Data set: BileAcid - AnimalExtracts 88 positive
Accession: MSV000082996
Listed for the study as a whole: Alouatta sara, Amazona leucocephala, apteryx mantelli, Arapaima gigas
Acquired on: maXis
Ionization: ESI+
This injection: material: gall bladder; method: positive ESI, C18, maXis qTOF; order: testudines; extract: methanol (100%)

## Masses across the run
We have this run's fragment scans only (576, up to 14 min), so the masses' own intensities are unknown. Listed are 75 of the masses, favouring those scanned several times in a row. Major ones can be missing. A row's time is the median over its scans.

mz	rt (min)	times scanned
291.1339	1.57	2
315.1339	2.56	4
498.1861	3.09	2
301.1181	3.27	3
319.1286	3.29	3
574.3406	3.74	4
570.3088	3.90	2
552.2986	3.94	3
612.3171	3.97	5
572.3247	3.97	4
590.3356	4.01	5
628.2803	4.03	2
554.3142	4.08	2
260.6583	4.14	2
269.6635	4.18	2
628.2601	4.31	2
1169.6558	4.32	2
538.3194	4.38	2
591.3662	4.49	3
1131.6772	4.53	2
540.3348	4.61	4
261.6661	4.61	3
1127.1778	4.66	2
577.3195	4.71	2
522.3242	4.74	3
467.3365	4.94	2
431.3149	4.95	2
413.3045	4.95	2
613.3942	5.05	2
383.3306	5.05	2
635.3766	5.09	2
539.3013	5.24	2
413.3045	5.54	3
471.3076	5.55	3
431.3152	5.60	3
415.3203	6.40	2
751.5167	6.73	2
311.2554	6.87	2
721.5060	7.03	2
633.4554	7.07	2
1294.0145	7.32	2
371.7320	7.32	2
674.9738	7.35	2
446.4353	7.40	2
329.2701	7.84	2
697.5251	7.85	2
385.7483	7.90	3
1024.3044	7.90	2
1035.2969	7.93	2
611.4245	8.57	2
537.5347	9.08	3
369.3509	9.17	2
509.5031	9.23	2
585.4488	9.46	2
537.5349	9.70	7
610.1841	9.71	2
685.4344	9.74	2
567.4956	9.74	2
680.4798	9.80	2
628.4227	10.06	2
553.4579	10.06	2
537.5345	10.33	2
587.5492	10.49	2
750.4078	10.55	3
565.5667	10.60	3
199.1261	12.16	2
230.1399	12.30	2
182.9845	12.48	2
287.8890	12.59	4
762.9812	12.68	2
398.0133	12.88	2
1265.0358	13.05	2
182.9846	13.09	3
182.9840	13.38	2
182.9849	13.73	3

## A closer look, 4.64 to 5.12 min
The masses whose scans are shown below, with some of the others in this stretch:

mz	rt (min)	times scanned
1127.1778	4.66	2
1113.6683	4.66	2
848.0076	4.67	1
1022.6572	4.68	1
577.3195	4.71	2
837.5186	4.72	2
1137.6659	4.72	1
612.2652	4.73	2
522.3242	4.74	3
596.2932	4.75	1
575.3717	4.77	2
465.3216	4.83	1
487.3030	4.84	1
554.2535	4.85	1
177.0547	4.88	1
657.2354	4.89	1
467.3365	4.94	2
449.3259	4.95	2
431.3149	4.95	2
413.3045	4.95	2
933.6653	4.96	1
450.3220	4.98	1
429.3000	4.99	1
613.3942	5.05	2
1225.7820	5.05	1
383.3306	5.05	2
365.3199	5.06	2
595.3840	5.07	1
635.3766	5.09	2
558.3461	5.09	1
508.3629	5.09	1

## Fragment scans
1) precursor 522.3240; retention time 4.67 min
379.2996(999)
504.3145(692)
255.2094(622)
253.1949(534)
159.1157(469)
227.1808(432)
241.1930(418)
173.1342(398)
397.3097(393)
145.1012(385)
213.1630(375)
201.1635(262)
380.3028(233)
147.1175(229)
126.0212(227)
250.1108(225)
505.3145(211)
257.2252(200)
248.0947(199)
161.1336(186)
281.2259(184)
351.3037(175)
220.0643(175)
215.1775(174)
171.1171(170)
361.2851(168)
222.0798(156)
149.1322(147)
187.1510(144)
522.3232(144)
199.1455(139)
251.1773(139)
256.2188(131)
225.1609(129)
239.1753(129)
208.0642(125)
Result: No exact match. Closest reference: taurohyocholic acid, CC(CCC(=O)NCCS(=O)(=O)O)C1CCC2C3C(O)C(O)C4CC(O)CCC4(C)C3CCC12C ([M+H-2H2O]+ 480.2778), shifted by +42.0470 (+C3H6). Ion formula C29H48NO5S+. The formula is firmer than the structure.
Peak formulas, by exact mass: 126.0212 = C2H8NO3S+; 145.1012 = C11H13+; 147.1175 = C11H15+; 149.1322 = C11H17+; 159.1157 = C12H15+; 171.1171 = C13H15+; 187.1510 = C11H23S+; 201.1635 = C15H21+; 208.0642 = C7H14NO4S+; 213.1630 = C16H21+; 250.1108 = C10H20NO4S+; 253.1949 = C19H25+; 255.2094 = C19H27+; 257.2252 = C19H29+; 281.2259 = C21H29+; 351.3037 = C26H39+; 379.2996 = C27H39O+; 397.3097 = C27H41O2+; 504.3145 = C29H46NO4S+ (H2O lost); 522.3232 = C29H48NO5S+ precursor

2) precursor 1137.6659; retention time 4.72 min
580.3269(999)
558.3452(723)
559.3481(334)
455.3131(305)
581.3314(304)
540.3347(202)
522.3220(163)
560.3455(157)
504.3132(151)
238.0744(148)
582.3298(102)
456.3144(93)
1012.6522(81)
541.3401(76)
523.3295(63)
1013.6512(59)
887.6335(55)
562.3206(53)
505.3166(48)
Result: Ion formula C58H102N2NaO14S2+; adduct and structure open. This ion alone may not settle the call. Some main peaks are unassigned, so the spectrum may be mixed.

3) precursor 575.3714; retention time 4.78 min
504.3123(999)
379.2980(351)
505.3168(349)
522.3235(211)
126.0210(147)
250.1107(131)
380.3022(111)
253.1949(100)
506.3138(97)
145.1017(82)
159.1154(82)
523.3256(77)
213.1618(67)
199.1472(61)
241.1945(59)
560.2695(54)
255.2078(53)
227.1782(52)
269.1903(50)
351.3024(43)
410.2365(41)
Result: Likely formula C29H51NO7S ([M+NH4]+, ion C29H55N2O7S+). Likely class: Steroids and steroid derivatives.
Possible structures for C29H51NO7S [M+NH4]+ (probability): CC(CCCC(C)C1CCC2C3C(O)CC4CC(O)CCC4(C)C3CC(O)C12C)C(=O)NCCS(=O)(=O)O, p=47%; none of these, p=53%
Peak formulas, by exact mass: 145.1017 = C11H13+; 199.1472 = C15H19+; 227.1782 = C17H23+; 241.1945 = C18H25+; 250.1107 = C10H20NO4S+; 253.1949 = C19H25+; 269.1903 = C19H25O+; 351.3024 = C26H39+; 504.3123 = C29H46NO4S+; 506.3138 = C25H48NO7S+ (C4H7N lost); 522.3235 = C29H48NO5S+ (2 H2O + NH3 lost)

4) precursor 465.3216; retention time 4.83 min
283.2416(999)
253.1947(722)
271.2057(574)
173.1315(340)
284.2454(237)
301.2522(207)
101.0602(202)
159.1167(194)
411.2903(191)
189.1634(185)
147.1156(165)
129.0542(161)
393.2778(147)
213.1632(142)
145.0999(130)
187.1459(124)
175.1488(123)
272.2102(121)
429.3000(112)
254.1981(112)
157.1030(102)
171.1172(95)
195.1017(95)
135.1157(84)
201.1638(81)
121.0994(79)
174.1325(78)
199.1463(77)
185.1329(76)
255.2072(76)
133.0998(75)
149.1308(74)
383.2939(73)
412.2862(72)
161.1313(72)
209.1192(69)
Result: Tentative composition C27H45O6+.
Peak formulas, by exact mass: 101.0602 = C5H9O2+; 129.0542 = C6H9O3+; 135.1157 = C10H15+; 145.0999 = C11H13+; 147.1156 = C11H15+; 159.1167 = C12H15+; 161.1313 = C12H17+; 171.1172 = C13H15+; 173.1315 = C13H17+; 185.1329 = C14H17+; 189.1634 = C14H21+; 195.1017 = C11H15O3+; 201.1638 = C15H21+; 213.1632 = C16H21+; 253.1947 = C19H25+; 271.2057 = C19H27O+; 283.2416 = C21H31+; 301.2522 = C21H33O+; 383.2939 = C26H39O2+; 393.2778 = C27H37O2+; 429.3000 = C27H41O4+ (2 H2O lost)

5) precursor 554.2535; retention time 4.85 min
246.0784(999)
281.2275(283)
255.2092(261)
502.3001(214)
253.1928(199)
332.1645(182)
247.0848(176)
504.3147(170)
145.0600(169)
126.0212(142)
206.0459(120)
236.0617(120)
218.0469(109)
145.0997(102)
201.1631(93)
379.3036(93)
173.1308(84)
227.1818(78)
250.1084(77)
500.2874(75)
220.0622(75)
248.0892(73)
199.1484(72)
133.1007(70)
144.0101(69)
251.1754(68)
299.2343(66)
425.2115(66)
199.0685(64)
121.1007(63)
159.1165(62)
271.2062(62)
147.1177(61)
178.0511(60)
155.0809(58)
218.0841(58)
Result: By mass alone: 159.1165 C12H15+, 155.0809 C7H11N2O2+, 145.0600 C5H9N2O3+, 133.1007 C10H13+, 121.1007 C9H13+. Formula: undetermined. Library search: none.

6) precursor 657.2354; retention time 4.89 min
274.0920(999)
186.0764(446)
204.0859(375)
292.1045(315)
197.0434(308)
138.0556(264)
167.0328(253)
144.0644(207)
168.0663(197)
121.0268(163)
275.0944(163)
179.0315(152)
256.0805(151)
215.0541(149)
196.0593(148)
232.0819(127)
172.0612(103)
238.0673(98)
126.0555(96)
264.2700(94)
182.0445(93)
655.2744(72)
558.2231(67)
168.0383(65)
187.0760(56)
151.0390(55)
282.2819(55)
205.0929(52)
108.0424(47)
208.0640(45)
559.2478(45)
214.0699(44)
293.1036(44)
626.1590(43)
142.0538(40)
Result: Ion formula C25H41N2O18+; adduct and structure open. Likely class: Organooxygen compounds.
Peak formulas, by exact mass: 126.0555 = C6H8NO2+; 144.0644 = C6H10NO3+; 151.0390 = C8H7O3+; 167.0328 = C8H7O4+; 182.0445 = C8H8NO4+; 186.0764 = C8H12NO4+; 196.0593 = C9H10NO4+; 197.0434 = C9H9O5+; 204.0859 = C8H14NO5+; 214.0699 = C9H12NO5+; 215.0541 = C9H11O6+; 232.0819 = C9H14NO6+; 256.0805 = C11H14NO6+; 274.0920 = C11H16NO7+; 292.1045 = C14H16N2O5+•

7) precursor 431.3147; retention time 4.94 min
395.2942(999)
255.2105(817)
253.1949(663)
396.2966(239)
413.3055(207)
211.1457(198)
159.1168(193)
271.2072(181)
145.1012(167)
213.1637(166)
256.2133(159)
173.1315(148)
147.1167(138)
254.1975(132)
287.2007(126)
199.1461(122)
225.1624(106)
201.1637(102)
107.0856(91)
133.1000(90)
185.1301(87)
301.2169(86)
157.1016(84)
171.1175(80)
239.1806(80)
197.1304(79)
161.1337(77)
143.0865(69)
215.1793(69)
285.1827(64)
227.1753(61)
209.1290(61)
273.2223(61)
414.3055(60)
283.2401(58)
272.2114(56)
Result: Ion formula C27H43O4+; adduct and structure open. Likely class: Steroids and steroid derivatives.
Peak formulas, by exact mass: 107.0856 = C8H11+; 133.1000 = C10H13+; 145.1012 = C11H13+; 147.1167 = C11H15+; 157.1016 = C12H13+; 159.1168 = C12H15+; 173.1315 = C13H17+; 201.1637 = C15H21+; 213.1637 = C16H21+; 215.1793 = C16H23+; 225.1624 = C17H21+; 253.1949 = C19H25+; 255.2105 = C19H27+; 283.2401 = C21H31+; 287.2007 = C19H27O2+; 395.2942 = C27H39O2+ (2 H2O lost); 413.3055 = C27H41O3+ (H2O lost)

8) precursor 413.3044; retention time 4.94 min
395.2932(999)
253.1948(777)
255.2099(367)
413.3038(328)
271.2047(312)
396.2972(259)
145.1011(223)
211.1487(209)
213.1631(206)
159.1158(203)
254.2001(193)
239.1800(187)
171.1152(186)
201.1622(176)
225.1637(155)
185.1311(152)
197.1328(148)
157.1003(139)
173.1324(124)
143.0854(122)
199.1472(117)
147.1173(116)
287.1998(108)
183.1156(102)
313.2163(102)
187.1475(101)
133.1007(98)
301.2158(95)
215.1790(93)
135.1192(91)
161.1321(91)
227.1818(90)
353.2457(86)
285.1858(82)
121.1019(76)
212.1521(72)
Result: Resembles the [M+H-2H2O]+ spectrum of trihydroxycholestanoic acid (CC(CCCC(C)C1CCC2C3C(O)CC4CC(O)CCC4(C)C3CC(O)C12C)C(=O)O, m/z 415.3207); the precursor differs by -H2. Ion formula C27H41O3+. The link is tentative.
Peak formulas, by exact mass: 133.1007 = C10H13+; 143.0854 = C11H11+; 145.1011 = C11H13+; 147.1173 = C11H15+; 157.1003 = C12H13+; 159.1158 = C12H15+; 161.1321 = C12H17+; 173.1324 = C13H17+; 183.1156 = C14H15+; 185.1311 = C14H17+; 187.1475 = C14H19+; 197.1328 = C15H17+; 199.1472 = C15H19+; 213.1631 = C16H21+; 215.1790 = C16H23+; 225.1637 = C17H21+; 253.1948 = C19H25+; 255.2099 = C19H27+; 287.1998 = C19H27O2+; 301.2158 = C20H29O2+; 313.2163 = C21H29O2+; 353.2457 = C24H33O2+ (C3H8O lost); 395.2932 = C27H39O2+ (H2O lost); 413.3038 = C27H41O3+ precursor

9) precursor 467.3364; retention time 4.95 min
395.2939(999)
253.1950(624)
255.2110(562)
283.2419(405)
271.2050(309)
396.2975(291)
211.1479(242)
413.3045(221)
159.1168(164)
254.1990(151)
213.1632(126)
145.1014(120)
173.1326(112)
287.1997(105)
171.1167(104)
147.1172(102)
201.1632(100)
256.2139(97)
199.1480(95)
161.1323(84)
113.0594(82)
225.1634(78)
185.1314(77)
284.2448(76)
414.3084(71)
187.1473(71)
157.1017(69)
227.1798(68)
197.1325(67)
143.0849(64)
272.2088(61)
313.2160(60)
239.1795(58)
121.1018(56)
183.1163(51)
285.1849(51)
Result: Likely formula C27H46O6 ([M+H]+, ion C27H47O6+). Likely class: Steroids and steroid derivatives.
Possible structures for C27H46O6 [M+H]+ (probability): CC(CCC(O)C(C)C1CCC2C3C(O)CC4CC(O)CCC4(C)C3CC(O)C12C)C(=O)O, p=10%; CC(CCC(O)C(C)C1C(O)CC2C3C(O)CC4CC(O)CCC4(C)C3CCC21C)C(=O)O, p=10%; CC(CCC(O)C(C)C1CC(O)C2C3C(O)CC4CC(O)CCC4(C)C3CCC12C)C(=O)O, p=5%; CC(CCC(O)C(C)C(=O)O)C1C(O)CC2C3C(O)CC4CC(O)CCC4(C)C3CCC21C, p=3%; CC(CCC(O)C(C)C(=O)O)C1CCC2C3C(O)CC4CC(O)CCC4(C)C3CC(O)C12C, p=3%; none of these, p=69%
Peak formulas, by exact mass: 113.0594 = C6H9O2+; 121.1018 = C9H13+; 143.0849 = C11H11+; 145.1014 = C11H13+; 147.1172 = C11H15+; 157.1017 = C12H13+; 159.1168 = C12H15+; 161.1323 = C12H17+; 171.1167 = C13H15+; 173.1326 = C13H17+; 183.1163 = C14H15+; 185.1314 = C14H17+; 187.1473 = C14H19+; 197.1325 = C15H17+; 199.1480 = C15H19+; 201.1632 = C15H21+; 211.1479 = C16H19+; 213.1632 = C16H21+; 225.1634 = C17H21+; 227.1798 = C17H23+; 239.1795 = C18H23+; 253.1950 = C19H25+; 255.2110 = C19H27+; 395.2939 = C27H39O2+; 413.3045 = C27H41O3+ (3 H2O lost)

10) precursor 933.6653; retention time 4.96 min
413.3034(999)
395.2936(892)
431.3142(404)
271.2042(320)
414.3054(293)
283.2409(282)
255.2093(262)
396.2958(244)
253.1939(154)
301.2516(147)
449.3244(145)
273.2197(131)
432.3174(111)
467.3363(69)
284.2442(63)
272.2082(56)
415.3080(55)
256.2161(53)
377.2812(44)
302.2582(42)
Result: Appears at about the same time as scan 9, and together they fit one molecule, C27H46O6, as [M+H]+ there and [2M+H]+ here. That would make the ion C54H93O12+.
Possible structures for C27H46O6 [2M+H]+ (probability): CC(CCC(O)C(C)C1C(O)CC2C3C(O)CC4CC(O)CCC4(C)C3CCC21C)C(=O)O, p=28%; CC(CCC(O)C(C)C1CC(O)C2C3C(O)CC4CC(O)CCC4(C)C3CCC12C)C(=O)O, p=8%; CC(CCC(O)C(C)C1CCC2C3C(O)CC4CC(O)CCC4(C)C3CC(O)C12C)C(=O)O, p=7%; none of these, p=57%
Peak formulas, by exact mass: 253.1939 = C19H25+; 255.2093 = C19H27+; 271.2042 = C19H27O+; 273.2197 = C19H29O+; 283.2409 = C21H31+; 301.2516 = C21H33O+; 395.2936 = C27H39O2+; 413.3034 = C27H41O3+; 431.3142 = C27H43O4+; 449.3244 = C27H45O5+; 467.3363 = C27H47O6+

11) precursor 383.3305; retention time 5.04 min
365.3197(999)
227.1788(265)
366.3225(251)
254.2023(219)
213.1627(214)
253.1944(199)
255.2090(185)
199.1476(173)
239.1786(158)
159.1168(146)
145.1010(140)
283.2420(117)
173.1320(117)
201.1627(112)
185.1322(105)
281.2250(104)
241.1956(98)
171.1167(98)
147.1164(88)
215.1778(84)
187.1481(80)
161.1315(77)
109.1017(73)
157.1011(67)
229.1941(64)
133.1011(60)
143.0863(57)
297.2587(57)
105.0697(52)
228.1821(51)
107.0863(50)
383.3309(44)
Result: Ion formula C27H43O+; adduct and structure open. Likely class: Steroids and steroid derivatives. May be an in-source fragment.
Peak formulas, by exact mass: 105.0697 = C8H9+; 109.1017 = C8H13+; 133.1011 = C10H13+; 145.1010 = C11H13+; 147.1164 = C11H15+; 157.1011 = C12H13+; 159.1168 = C12H15+; 161.1315 = C12H17+; 171.1167 = C13H15+; 173.1320 = C13H17+; 185.1322 = C14H17+; 187.1481 = C14H19+; 199.1476 = C15H19+; 201.1627 = C15H21+; 213.1627 = C16H21+; 227.1788 = C17H23+; 229.1941 = C17H25+; 239.1786 = C18H23+; 253.1944 = C19H25+; 254.2023 = C19H26+•; 281.2250 = C21H29+; 283.2420 = C21H31+; 365.3197 = C27H41+ (H2O lost); 383.3309 = C27H43O+ precursor

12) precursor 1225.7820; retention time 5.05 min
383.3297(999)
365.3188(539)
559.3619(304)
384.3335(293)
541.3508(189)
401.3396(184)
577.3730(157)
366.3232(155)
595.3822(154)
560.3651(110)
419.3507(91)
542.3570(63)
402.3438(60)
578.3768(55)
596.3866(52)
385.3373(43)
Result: Likely formula C33H56O10 ([2M+H]+, ion C66H113O20+). Likely class: Steroids and steroid derivatives. This ion alone may not settle the call.
Peak formulas, by exact mass: 365.3188 = C27H41+; 383.3297 = C27H43O+; 401.3396 = C27H45O2+; 419.3507 = C27H47O3+

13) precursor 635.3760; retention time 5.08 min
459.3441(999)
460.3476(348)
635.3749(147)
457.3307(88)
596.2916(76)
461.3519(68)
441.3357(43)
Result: Likely formula C33H56O10 ([M+Na]+, ion C33H56NaO10+). Likely class: Steroids and steroid derivatives. This ion alone may not settle the call.
Peak formulas, by exact mass: 441.3357 = C29H45O3+; 457.3307 = C29H45O4+; 459.3441 = C27H48NaO4+; 635.3749 = C33H56NaO10+ precursor

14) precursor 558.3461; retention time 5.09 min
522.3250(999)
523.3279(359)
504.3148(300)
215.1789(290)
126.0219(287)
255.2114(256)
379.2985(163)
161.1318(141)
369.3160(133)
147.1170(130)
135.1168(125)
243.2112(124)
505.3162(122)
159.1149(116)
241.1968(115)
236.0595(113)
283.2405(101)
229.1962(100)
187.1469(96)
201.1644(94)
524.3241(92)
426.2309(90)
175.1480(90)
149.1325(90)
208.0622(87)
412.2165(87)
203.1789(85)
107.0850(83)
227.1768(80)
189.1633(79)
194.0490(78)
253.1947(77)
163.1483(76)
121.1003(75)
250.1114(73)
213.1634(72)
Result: Likely formula C29H51NO7S ([M+H]+, ion C29H52NO7S+). Likely class: Steroids and steroid derivatives.
Possible structures for C29H51NO7S [M+H]+ (probability): CC(CCC(O)C(C)C(=O)NCCS(=O)(=O)O)C1CCC2C3C(O)CC4CC(O)CCC4(C)C3CCC12C (in silico), p=7%; CC(CC(O)C(=O)NCCS(=O)(=O)O)C1CCC2C3C(CCC12C)C1(C)CCC(O)CC1CC3(O)C(C)C (in silico), p=3%; none of these, p=90%
Peak formulas, by exact mass: 107.0850 = C8H11+; 121.1003 = C9H13+; 126.0219 = C2H8NO3S+; 135.1168 = C10H15+; 147.1170 = C11H15+; 149.1325 = C11H17+; 161.1318 = C12H17+; 163.1483 = C12H19+; 175.1480 = C13H19+; 187.1469 = C14H19+; 189.1633 = C14H21+; 203.1789 = C15H23+; 213.1634 = C16H21+; 215.1789 = C16H23+; 253.1947 = C19H25+; 283.2405 = C21H31+; 379.2985 = C27H39O+; 426.2309 = C22H36NO5S+; 504.3148 = C29H46NO4S+ (3 H2O lost); 522.3250 = C29H48NO5S+ (2 H2O lost)

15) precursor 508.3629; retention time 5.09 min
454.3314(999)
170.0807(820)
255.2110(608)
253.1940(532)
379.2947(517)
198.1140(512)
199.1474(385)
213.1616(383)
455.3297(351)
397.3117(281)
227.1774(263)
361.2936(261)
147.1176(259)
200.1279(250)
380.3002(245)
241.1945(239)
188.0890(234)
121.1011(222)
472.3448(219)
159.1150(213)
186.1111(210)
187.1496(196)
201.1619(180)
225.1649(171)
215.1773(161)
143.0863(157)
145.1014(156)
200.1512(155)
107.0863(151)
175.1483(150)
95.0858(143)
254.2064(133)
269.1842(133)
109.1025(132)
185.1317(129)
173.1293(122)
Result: Likely formula C29H49NO6 ([M+H]+, ion C29H50NO6+). Likely class: Steroids and steroid derivatives.
Possible structures for C29H49NO6 [M+H]+ (probability): CC(CCCC(C)C1CCC2C3C(O)CC4CC(O)CCC4(C)C3CC(O)C12C)C(=O)NCC(=O)O (in silico), p=16%; none of these, p=84%
Peak formulas, by exact mass: 95.0858 = C7H11+; 107.0863 = C8H11+; 121.1011 = C9H13+; 145.1014 = C11H13+; 170.0807 = C8H12NO3+; 175.1483 = C13H19+; 185.1317 = C14H17+; 186.1111 = C9H16NO3+; 199.1474 = C15H19+; 200.1279 = C10H18NO3+; 241.1945 = C18H25+; 253.1940 = C19H25+; 255.2110 = C19H27+; 361.2936 = C20H41O5+; 454.3314 = C29H44NO3+ (3 H2O lost)

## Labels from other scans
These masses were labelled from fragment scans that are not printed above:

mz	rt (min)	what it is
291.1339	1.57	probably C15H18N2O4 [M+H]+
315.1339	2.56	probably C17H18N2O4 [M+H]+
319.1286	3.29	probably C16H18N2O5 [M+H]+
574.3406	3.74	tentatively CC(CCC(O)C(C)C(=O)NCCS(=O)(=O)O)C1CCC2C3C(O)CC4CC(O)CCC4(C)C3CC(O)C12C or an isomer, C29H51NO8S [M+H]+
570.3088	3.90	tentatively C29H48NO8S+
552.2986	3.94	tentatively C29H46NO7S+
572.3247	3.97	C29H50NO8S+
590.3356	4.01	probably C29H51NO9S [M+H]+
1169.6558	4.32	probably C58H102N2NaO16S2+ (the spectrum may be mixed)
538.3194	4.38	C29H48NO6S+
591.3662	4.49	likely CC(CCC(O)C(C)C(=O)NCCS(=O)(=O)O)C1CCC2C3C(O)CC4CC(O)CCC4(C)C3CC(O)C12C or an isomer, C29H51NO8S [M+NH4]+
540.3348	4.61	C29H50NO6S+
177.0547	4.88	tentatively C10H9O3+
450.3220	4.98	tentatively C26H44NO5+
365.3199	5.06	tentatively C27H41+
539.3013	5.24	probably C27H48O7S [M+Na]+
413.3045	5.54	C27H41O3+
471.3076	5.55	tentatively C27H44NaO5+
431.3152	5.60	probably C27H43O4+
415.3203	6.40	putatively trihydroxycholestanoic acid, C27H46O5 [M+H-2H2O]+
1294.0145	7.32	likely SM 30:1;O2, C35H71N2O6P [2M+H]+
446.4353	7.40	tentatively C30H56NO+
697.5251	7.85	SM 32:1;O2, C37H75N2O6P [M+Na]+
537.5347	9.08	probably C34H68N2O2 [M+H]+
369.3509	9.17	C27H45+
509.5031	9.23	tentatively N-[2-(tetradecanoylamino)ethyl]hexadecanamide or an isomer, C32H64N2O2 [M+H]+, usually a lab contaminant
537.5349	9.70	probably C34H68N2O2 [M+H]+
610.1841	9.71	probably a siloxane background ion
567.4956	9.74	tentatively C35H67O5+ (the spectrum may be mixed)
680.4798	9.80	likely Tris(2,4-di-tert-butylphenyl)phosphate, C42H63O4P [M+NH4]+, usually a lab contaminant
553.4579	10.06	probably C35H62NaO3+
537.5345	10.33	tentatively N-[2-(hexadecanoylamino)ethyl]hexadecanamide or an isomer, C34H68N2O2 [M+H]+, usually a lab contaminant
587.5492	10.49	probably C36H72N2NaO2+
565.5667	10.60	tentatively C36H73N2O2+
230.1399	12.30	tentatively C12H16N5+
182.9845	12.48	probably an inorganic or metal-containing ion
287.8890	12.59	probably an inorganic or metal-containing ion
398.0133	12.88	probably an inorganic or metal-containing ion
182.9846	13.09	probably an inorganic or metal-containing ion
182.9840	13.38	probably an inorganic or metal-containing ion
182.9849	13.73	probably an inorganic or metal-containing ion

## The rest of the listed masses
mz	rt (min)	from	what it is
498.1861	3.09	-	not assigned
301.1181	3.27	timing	probably [M+H-H2O]+ of the molecule that gives 319.1286 (C16H18N2O5)
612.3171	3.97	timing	probably [M+Na]+ of the molecule that gives 590.3356 (C29H51NO9S)
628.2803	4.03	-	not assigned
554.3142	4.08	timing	probably [M+H-2H2O]+ of the molecule that gives 590.3356 (C29H51NO9S)
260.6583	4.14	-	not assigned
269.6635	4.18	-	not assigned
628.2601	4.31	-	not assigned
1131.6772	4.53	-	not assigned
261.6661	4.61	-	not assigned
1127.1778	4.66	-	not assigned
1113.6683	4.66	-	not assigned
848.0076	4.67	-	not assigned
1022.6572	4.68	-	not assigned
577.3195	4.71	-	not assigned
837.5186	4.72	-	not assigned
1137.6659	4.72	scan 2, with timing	probably [2M+Na]+ of the molecule that gives 575.3717 (C29H51NO7S)
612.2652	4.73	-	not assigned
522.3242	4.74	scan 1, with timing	probably [M+H-2H2O]+ of the molecule that gives 575.3717 (C29H51NO7S)
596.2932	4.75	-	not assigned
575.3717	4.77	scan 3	probably C29H51NO7S [M+NH4]+
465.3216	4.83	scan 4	tentatively C27H45O6+
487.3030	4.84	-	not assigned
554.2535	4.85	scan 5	not assigned
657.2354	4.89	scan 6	C25H41N2O18+
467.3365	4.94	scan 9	probably C27H46O6 [M+H]+
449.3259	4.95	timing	probably [M+H-H2O]+ of the molecule that gives 467.3365 (C27H46O6)
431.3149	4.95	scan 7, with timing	probably [M+H-2H2O]+ of the molecule that gives 467.3365 (C27H46O6)
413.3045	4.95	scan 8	C27H41O3+
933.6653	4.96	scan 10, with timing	probably [2M+H]+ of the molecule that gives 467.3365 (C27H46O6)
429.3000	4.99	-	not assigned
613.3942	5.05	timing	probably [M+H]+ of the molecule that gives 635.3766 (C33H56O10)
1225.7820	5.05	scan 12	probably C33H56O10 [2M+H]+
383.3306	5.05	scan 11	C27H43O+
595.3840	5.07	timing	probably [M+H-H2O]+ of the molecule that gives 1225.7820 (C33H56O10)
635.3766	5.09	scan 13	probably C33H56O10 [M+Na]+
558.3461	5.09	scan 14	probably C29H51NO7S [M+H]+
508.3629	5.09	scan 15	probably C29H49NO6 [M+H]+
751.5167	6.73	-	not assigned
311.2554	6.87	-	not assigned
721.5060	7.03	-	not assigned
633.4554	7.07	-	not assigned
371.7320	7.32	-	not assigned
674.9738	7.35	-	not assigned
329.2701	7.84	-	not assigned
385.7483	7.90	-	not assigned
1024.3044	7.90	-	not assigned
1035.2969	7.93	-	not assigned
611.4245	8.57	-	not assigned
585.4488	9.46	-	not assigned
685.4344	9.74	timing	probably [M+Na]+ of the molecule that gives 680.4798 (likely Tris(2,4-di-tert-butylphenyl)phosphate), usually a lab contaminant
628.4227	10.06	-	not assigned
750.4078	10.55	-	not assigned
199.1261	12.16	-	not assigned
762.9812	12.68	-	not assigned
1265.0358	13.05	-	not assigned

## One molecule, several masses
- At 3.29 min, 2 masses probably come from one molecule, C16H18N2O5: 319.1286 [M+H]+ and 301.1181 [M+H-H2O]+.
- At 4.01 min, 3 masses probably come from one molecule, C29H51NO9S: 590.3356 [M+H]+, 612.3171 [M+Na]+ and 554.3142 [M+H-2H2O]+.
- At 4.77 min, 3 masses probably come from one molecule, C29H51NO7S: 575.3717 [M+NH4]+, 522.3242 [M+H-2H2O]+ and 1137.6659 [2M+Na]+.
- At 4.94 min, 4 masses probably come from one molecule, C27H46O6: 467.3365 [M+H]+, 449.3259 [M+H-H2O]+, 431.3149 [M+H-2H2O]+ and 933.6653 [2M+H]+.
- At 5.05 min, 2 masses probably come from one molecule, C33H56O10: 1225.7820 [2M+H]+ and 595.3840 [M+H-H2O]+.
- At 5.09 min, 2 masses probably come from one molecule, C33H56O10: 635.3766 [M+Na]+ and 613.3942 [M+H]+.
- At 9.80 min, 2 masses probably come from one molecule, likely Tris(2,4-di-tert-butylphenyl)phosphate (C42H63O4P), usually a lab contaminant: 680.4798 [M+NH4]+ and 685.4344 [M+Na]+.